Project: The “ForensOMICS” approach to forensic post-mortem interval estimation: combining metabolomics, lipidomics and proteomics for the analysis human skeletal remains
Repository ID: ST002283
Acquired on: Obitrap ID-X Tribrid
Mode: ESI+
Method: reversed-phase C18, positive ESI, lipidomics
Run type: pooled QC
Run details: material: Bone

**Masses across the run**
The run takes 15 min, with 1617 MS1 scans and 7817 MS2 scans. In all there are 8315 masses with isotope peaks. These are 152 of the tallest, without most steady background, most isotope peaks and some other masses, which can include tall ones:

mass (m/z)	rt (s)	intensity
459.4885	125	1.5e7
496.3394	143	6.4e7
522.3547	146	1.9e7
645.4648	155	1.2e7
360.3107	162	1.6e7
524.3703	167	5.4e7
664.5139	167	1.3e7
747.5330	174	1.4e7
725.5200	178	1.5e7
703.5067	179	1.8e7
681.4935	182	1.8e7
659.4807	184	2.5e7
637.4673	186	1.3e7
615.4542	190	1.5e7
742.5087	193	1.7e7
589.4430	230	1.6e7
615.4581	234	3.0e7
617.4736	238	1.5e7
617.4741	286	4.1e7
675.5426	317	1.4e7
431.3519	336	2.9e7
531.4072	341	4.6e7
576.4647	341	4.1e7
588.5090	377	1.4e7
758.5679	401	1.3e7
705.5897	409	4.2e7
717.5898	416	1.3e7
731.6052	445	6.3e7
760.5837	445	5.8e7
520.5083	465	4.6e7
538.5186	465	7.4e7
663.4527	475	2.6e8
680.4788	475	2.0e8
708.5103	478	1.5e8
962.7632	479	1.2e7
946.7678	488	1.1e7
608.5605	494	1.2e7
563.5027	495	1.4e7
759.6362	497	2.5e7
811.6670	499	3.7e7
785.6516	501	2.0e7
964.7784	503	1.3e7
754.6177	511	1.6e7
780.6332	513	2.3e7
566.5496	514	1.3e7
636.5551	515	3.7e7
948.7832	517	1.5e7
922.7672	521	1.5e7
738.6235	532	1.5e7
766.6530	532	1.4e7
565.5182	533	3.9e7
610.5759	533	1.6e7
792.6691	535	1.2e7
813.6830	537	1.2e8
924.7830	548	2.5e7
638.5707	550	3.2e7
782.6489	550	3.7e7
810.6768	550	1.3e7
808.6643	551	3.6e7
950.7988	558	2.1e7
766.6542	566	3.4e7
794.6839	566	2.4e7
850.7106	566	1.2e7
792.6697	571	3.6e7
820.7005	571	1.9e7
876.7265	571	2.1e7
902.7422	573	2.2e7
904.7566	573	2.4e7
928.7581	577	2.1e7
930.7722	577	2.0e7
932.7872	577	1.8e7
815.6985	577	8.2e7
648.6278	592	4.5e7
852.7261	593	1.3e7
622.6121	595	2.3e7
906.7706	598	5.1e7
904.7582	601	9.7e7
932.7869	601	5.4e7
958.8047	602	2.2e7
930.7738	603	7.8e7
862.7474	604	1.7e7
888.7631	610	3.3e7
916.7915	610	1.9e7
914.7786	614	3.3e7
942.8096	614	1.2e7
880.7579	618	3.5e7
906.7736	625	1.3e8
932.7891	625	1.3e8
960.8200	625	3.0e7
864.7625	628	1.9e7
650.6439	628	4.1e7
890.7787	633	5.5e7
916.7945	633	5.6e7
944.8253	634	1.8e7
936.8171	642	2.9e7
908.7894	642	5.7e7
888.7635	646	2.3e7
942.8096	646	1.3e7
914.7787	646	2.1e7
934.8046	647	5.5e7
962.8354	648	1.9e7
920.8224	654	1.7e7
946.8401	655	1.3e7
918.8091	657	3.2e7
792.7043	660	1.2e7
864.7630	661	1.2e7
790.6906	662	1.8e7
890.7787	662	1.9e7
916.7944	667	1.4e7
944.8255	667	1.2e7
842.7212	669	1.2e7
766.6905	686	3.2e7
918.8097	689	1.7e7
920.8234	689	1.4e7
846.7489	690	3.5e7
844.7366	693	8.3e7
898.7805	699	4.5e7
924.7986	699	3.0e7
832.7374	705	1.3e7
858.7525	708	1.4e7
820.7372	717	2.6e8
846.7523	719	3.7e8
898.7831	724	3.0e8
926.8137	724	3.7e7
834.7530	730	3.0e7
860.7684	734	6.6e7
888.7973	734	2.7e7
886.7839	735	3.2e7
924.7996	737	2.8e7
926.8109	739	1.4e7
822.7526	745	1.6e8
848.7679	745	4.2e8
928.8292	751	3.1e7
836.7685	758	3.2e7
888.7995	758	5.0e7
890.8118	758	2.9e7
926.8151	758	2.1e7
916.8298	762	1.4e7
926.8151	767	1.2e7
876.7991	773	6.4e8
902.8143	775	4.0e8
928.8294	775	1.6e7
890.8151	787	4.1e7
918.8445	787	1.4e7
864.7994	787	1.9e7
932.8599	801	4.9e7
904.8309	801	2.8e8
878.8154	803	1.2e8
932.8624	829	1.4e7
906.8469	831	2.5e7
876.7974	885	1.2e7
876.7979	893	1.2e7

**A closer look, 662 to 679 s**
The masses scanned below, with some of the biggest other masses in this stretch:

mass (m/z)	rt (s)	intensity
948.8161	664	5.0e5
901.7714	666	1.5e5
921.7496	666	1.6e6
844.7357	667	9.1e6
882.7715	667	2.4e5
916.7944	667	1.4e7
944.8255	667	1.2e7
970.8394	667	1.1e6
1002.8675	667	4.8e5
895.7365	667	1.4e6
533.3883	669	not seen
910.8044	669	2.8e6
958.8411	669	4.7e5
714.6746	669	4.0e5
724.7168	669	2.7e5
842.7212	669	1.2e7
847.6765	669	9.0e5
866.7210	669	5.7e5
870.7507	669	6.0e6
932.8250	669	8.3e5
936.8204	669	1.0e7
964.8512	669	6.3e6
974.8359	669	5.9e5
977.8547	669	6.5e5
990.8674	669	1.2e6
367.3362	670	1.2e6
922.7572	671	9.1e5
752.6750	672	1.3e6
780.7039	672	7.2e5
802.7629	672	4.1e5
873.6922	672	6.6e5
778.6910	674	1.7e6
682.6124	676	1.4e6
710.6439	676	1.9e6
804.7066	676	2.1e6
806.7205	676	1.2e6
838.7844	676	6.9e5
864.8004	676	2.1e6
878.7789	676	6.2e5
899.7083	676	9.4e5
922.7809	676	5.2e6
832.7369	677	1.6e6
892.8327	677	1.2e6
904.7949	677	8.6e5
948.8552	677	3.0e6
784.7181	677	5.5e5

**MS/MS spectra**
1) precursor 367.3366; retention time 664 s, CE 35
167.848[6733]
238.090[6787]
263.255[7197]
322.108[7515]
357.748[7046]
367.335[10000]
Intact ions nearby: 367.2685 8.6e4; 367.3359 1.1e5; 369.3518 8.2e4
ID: Best ion formula, uncertain: C27H43+. This scan alone may not settle the call. Much of the strong signal is not assigned to this ion.

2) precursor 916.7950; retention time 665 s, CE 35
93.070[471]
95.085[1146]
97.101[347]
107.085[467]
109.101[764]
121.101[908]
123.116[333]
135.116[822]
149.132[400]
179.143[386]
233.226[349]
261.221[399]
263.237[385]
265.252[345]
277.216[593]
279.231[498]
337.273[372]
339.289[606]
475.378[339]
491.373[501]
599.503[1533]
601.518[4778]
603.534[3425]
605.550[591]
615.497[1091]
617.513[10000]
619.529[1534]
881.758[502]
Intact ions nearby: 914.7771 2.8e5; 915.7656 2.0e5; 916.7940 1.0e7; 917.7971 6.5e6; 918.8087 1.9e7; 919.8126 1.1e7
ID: Best ion formula, uncertain: C57H106NO7+.
Peak formulas, by exact mass: 93.070 C7H9+; 95.085 C7H11+; 107.085 C8H11+; 109.101 C8H13+; 121.101 C9H13+; 135.116 C10H15+; 149.132 C11H17+; 277.216 C18H29O2+; 279.231 C18H31O2+; 339.289 C21H39O3+; 491.373 C30H51O5+; 599.503 C39H67O4+; 601.518 C39H69O4+; 603.534 C39H71O4+; 605.550 C39H73O4+; 615.497 C39H67O5+; 617.513 C39H69O5+; 619.529 C39H71O5+; 881.758 C57H101O6+

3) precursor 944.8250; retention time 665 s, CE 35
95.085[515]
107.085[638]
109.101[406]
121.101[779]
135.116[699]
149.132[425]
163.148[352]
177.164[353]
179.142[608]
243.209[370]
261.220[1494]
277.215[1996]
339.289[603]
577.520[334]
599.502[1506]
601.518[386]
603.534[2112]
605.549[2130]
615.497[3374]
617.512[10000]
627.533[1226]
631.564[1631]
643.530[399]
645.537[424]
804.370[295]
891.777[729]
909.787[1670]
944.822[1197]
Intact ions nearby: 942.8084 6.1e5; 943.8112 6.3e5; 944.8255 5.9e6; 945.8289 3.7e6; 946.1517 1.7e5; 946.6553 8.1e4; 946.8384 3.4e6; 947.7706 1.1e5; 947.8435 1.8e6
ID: Best ion formula, uncertain: C59H110NO7+.
Peak formulas, by exact mass: 95.085 C7H11+; 107.085 C8H11+; 109.101 C8H13+; 121.101 C9H13+; 135.116 C10H15+; 149.132 C11H17+; 179.142 C12H19O+; 261.220 C18H29O+; 277.215 C18H29O2+; 339.289 C21H39O3+; 599.502 C39H67O4+; 603.534 C39H71O4+; 605.549 C39H73O4+; 615.497 C39H67O5+; 617.512 C39H69O5+; 627.533 C41H71O4+; 631.564 C41H75O4+; 891.777 C59H103O5+; 909.787 C59H105O6+; 944.822 precursor

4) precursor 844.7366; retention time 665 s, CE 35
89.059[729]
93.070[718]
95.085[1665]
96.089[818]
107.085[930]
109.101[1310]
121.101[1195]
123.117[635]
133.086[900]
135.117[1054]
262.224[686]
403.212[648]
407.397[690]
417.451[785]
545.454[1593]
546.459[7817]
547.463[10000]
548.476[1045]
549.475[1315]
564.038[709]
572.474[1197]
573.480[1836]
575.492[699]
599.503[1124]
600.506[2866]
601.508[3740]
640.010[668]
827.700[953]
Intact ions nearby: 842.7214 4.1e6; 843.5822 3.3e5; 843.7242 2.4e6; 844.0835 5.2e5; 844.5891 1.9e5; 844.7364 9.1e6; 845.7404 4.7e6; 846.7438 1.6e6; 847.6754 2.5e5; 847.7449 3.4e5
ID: Composition C53H98NO6+; not identified further.

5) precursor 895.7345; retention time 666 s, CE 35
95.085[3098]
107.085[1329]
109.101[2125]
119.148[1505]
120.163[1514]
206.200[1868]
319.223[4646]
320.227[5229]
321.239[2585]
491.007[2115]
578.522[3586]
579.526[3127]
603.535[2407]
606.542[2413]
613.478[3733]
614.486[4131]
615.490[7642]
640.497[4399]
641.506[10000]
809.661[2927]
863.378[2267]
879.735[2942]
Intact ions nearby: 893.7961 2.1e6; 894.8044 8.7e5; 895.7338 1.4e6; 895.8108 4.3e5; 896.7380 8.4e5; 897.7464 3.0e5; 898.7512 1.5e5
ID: Best ion formula, uncertain: C55H100NaO7+.

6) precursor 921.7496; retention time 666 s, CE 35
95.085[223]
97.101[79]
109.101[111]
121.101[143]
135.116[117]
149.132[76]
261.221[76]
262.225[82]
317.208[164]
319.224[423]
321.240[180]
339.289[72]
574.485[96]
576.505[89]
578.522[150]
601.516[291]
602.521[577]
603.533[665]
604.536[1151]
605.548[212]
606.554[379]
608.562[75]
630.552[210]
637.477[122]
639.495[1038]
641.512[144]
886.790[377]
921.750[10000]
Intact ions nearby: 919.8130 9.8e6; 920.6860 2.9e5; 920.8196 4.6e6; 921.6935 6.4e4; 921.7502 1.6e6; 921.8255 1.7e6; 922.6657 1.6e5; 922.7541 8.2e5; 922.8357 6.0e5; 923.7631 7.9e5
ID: Best ion formula, uncertain: C57H102NaO7+. The spectrum may be mixed.
Peak formulas, by exact mass: 95.085 C7H11+; 97.101 C7H13+; 109.101 C8H13+; 121.101 C9H13+; 135.116 C10H15+; 149.132 C11H17+; 261.221 C18H29O+; 317.208 C18H30NaO3+; 319.224 C18H32NaO3+; 321.240 C18H34NaO3+; 339.289 C21H39O3+; 637.477 C39H66NaO5+; 641.512 C41H69O5+; 921.750 precursor

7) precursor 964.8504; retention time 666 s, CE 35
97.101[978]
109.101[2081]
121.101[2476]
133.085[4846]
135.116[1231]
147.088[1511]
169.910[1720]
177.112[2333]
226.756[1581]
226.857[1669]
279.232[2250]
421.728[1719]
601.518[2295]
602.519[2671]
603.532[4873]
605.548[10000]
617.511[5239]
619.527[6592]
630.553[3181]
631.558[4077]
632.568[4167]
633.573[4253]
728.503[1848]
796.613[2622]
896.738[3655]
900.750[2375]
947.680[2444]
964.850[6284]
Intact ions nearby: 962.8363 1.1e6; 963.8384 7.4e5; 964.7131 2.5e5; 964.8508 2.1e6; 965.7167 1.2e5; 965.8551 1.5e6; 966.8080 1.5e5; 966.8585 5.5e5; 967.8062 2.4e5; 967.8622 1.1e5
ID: By mass alone: 135.116 C10H15+, 133.085 C6H13O3+, 121.101 C9H13+, 109.101 C8H13+, 97.101 C7H13+. No confident formula. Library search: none.

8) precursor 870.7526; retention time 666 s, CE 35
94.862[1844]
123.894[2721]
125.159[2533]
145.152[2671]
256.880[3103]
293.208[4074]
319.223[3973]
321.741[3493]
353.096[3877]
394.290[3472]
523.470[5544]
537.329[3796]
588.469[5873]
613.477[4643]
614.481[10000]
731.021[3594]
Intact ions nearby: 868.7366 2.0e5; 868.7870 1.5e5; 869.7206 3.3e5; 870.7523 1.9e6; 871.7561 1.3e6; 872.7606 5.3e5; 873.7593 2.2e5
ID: Best ion formula, uncertain: C55H100NO6+.

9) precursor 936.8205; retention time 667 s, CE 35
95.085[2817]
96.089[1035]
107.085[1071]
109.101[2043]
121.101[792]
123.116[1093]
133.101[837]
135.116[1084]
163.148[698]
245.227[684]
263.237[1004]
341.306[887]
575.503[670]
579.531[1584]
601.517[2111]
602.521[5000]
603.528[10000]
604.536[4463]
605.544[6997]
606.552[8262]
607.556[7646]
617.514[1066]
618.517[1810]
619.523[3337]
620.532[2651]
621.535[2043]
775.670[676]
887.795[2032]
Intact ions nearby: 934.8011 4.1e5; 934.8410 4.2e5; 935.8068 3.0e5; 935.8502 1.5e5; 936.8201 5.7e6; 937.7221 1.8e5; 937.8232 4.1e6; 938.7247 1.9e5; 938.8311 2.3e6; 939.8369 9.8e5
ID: Best ion formula, uncertain: C57H110NO8+.

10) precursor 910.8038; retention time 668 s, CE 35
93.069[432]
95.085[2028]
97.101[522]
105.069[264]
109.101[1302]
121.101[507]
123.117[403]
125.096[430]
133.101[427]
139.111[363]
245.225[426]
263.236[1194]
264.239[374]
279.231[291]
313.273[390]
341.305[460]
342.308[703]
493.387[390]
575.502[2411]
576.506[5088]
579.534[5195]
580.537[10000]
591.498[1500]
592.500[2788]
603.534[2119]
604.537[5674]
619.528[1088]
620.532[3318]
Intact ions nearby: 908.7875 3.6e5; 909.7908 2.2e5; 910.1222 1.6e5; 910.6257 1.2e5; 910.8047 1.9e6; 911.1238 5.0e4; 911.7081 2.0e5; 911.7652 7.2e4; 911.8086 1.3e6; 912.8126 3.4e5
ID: Best ion formula, uncertain: C55H108NO8+.

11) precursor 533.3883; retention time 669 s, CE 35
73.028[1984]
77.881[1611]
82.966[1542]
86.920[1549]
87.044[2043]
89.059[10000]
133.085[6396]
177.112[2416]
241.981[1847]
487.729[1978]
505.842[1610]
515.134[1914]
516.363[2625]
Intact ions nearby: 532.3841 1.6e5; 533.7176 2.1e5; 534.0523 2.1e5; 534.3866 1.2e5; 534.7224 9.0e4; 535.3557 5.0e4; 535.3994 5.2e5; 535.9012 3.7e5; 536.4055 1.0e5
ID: By mass alone: 133.085 C6H13O3+, 89.059 C4H9O2+, 87.044 C4H7O2+, 73.028 C3H5O2+. Candidate ion formulas, none certain: C26H53N4O7+ 0.37. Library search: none.

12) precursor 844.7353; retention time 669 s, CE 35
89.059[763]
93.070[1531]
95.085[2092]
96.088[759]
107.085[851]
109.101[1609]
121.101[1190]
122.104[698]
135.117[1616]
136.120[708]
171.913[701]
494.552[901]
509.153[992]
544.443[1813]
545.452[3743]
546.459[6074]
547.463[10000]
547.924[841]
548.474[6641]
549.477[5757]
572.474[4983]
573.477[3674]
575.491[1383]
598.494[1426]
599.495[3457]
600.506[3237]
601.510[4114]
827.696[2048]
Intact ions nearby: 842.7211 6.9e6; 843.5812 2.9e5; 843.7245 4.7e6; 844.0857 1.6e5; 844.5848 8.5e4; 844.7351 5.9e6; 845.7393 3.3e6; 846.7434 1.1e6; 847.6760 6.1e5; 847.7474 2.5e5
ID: Composition C53H98NO6+; not identified further. This scan alone may not settle the call.

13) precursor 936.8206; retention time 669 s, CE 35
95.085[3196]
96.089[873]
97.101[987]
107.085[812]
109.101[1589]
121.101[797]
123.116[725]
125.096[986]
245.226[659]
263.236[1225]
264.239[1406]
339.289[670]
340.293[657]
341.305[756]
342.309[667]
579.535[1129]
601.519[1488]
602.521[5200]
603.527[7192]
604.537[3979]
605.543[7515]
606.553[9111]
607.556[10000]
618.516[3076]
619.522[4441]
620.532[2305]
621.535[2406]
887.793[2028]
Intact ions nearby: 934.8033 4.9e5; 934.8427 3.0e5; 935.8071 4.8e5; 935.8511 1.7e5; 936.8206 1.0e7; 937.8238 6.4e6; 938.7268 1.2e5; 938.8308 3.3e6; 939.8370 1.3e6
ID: Best ion formula, uncertain: C57H110NO8+.

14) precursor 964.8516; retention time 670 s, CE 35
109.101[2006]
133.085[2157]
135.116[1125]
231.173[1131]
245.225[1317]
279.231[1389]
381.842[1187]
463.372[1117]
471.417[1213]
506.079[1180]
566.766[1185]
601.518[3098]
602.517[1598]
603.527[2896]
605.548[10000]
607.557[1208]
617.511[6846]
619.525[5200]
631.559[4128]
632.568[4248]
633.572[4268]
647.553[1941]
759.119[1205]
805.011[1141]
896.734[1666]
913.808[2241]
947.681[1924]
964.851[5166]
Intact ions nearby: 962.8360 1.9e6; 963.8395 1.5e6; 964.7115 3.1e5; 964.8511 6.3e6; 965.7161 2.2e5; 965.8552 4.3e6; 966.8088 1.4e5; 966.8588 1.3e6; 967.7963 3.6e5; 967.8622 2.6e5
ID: By mass alone: 135.116 C10H15+, 133.085 C6H13O3+, 109.101 C8H13+. No confident formula. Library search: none.

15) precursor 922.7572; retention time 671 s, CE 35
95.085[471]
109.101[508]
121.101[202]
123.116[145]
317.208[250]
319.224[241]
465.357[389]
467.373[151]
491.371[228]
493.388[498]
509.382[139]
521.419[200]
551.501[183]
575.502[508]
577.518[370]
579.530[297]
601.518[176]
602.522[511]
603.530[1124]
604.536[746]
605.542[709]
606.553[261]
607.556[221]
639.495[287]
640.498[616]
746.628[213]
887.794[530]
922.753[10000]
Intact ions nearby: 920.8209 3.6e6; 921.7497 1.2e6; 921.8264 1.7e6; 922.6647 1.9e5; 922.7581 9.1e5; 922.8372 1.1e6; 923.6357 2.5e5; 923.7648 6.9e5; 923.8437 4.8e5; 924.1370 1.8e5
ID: By mass alone: 123.116 C9H15+, 121.101 C9H13+, 109.101 C8H13+, 95.085 C7H11+. No confident formula. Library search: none. The spectrum may be mixed.

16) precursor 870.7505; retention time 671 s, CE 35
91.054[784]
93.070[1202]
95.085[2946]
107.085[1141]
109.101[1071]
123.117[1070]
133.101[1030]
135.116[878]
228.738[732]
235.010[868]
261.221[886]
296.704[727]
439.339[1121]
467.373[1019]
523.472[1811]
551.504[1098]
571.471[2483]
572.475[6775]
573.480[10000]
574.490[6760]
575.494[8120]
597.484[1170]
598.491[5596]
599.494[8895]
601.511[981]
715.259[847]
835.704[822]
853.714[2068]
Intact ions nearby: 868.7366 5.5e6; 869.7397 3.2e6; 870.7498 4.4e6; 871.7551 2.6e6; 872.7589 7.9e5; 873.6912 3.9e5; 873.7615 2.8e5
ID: Best ion formula, uncertain: C55H100NO6+.

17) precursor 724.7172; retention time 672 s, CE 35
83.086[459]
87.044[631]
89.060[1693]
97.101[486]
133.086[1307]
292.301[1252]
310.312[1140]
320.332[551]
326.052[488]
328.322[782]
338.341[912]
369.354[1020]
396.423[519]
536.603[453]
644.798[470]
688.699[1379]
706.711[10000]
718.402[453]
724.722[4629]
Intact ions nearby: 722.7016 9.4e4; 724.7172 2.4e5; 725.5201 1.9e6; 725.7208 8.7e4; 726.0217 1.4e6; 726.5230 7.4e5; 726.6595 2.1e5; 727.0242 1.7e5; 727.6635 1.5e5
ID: Best ion formula, uncertain: C46H94NO4+. This scan alone may not settle the call.

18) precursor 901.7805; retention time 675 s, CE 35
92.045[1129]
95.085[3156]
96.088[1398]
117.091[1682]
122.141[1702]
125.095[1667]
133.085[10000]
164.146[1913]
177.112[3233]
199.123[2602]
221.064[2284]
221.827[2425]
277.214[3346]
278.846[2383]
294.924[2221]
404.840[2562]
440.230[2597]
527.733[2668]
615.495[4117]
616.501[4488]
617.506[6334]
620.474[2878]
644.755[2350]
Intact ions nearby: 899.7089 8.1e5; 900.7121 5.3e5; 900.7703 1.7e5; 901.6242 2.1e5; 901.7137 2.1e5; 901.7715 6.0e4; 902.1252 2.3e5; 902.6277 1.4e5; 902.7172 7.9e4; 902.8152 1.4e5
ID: By mass alone: 133.085 C6H13O3+, 125.095 C8H13O+, 117.091 C6H13O2+, 95.085 C7H11+. No confident formula. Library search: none. The spectrum may be mixed.

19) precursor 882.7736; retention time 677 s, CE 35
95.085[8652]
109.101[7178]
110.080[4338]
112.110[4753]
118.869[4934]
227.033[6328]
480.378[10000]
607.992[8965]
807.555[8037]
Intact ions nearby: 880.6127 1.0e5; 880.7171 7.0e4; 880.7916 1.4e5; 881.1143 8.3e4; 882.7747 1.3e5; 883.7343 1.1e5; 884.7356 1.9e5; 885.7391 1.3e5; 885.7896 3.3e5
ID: Best ion formula, uncertain: C53H104NO8+.

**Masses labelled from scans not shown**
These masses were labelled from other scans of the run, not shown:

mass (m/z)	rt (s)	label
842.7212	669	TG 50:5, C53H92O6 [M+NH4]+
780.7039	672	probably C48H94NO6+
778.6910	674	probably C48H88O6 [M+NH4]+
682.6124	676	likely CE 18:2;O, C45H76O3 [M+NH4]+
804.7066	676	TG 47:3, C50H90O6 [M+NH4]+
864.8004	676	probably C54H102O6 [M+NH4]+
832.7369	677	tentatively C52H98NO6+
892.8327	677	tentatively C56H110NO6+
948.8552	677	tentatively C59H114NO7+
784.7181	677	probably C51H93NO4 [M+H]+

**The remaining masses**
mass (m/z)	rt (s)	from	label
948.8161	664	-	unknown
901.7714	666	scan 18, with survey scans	probably an isotope peak of 899.7639
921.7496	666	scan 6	tentatively C57H102NaO7+ (the spectrum may be mixed)
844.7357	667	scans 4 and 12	probably C53H98NO6+
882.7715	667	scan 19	tentatively C53H104NO8+
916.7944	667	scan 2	tentatively C57H106NO7+
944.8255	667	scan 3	tentatively C59H110NO7+
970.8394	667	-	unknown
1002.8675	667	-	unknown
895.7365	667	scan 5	tentatively C55H100NaO7+
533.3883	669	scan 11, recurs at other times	unknown (perhaps background, or a peak's tail)
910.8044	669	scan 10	tentatively C55H108NO8+
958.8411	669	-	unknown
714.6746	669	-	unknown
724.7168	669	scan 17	tentatively C46H94NO4+
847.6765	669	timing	probably [M+Na]+ of the molecule that gives 842.7212 (TG 50:5)
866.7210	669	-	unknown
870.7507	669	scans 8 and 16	tentatively C55H100NO6+
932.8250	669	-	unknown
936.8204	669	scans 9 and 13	tentatively C57H110NO8+
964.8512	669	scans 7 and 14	unknown
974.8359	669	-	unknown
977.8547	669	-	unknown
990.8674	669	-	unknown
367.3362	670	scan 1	tentatively C27H43+ (the spectrum may be mixed)
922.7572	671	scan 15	unknown
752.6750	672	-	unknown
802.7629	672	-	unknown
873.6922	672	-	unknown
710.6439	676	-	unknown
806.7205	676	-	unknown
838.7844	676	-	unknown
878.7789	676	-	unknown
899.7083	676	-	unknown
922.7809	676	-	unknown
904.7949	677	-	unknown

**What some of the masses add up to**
- At 669 s, 2 masses probably come from one molecule, TG 50:5 (C53H92O6): 842.7212 [M+NH4]+ and 847.6765 [M+Na]+.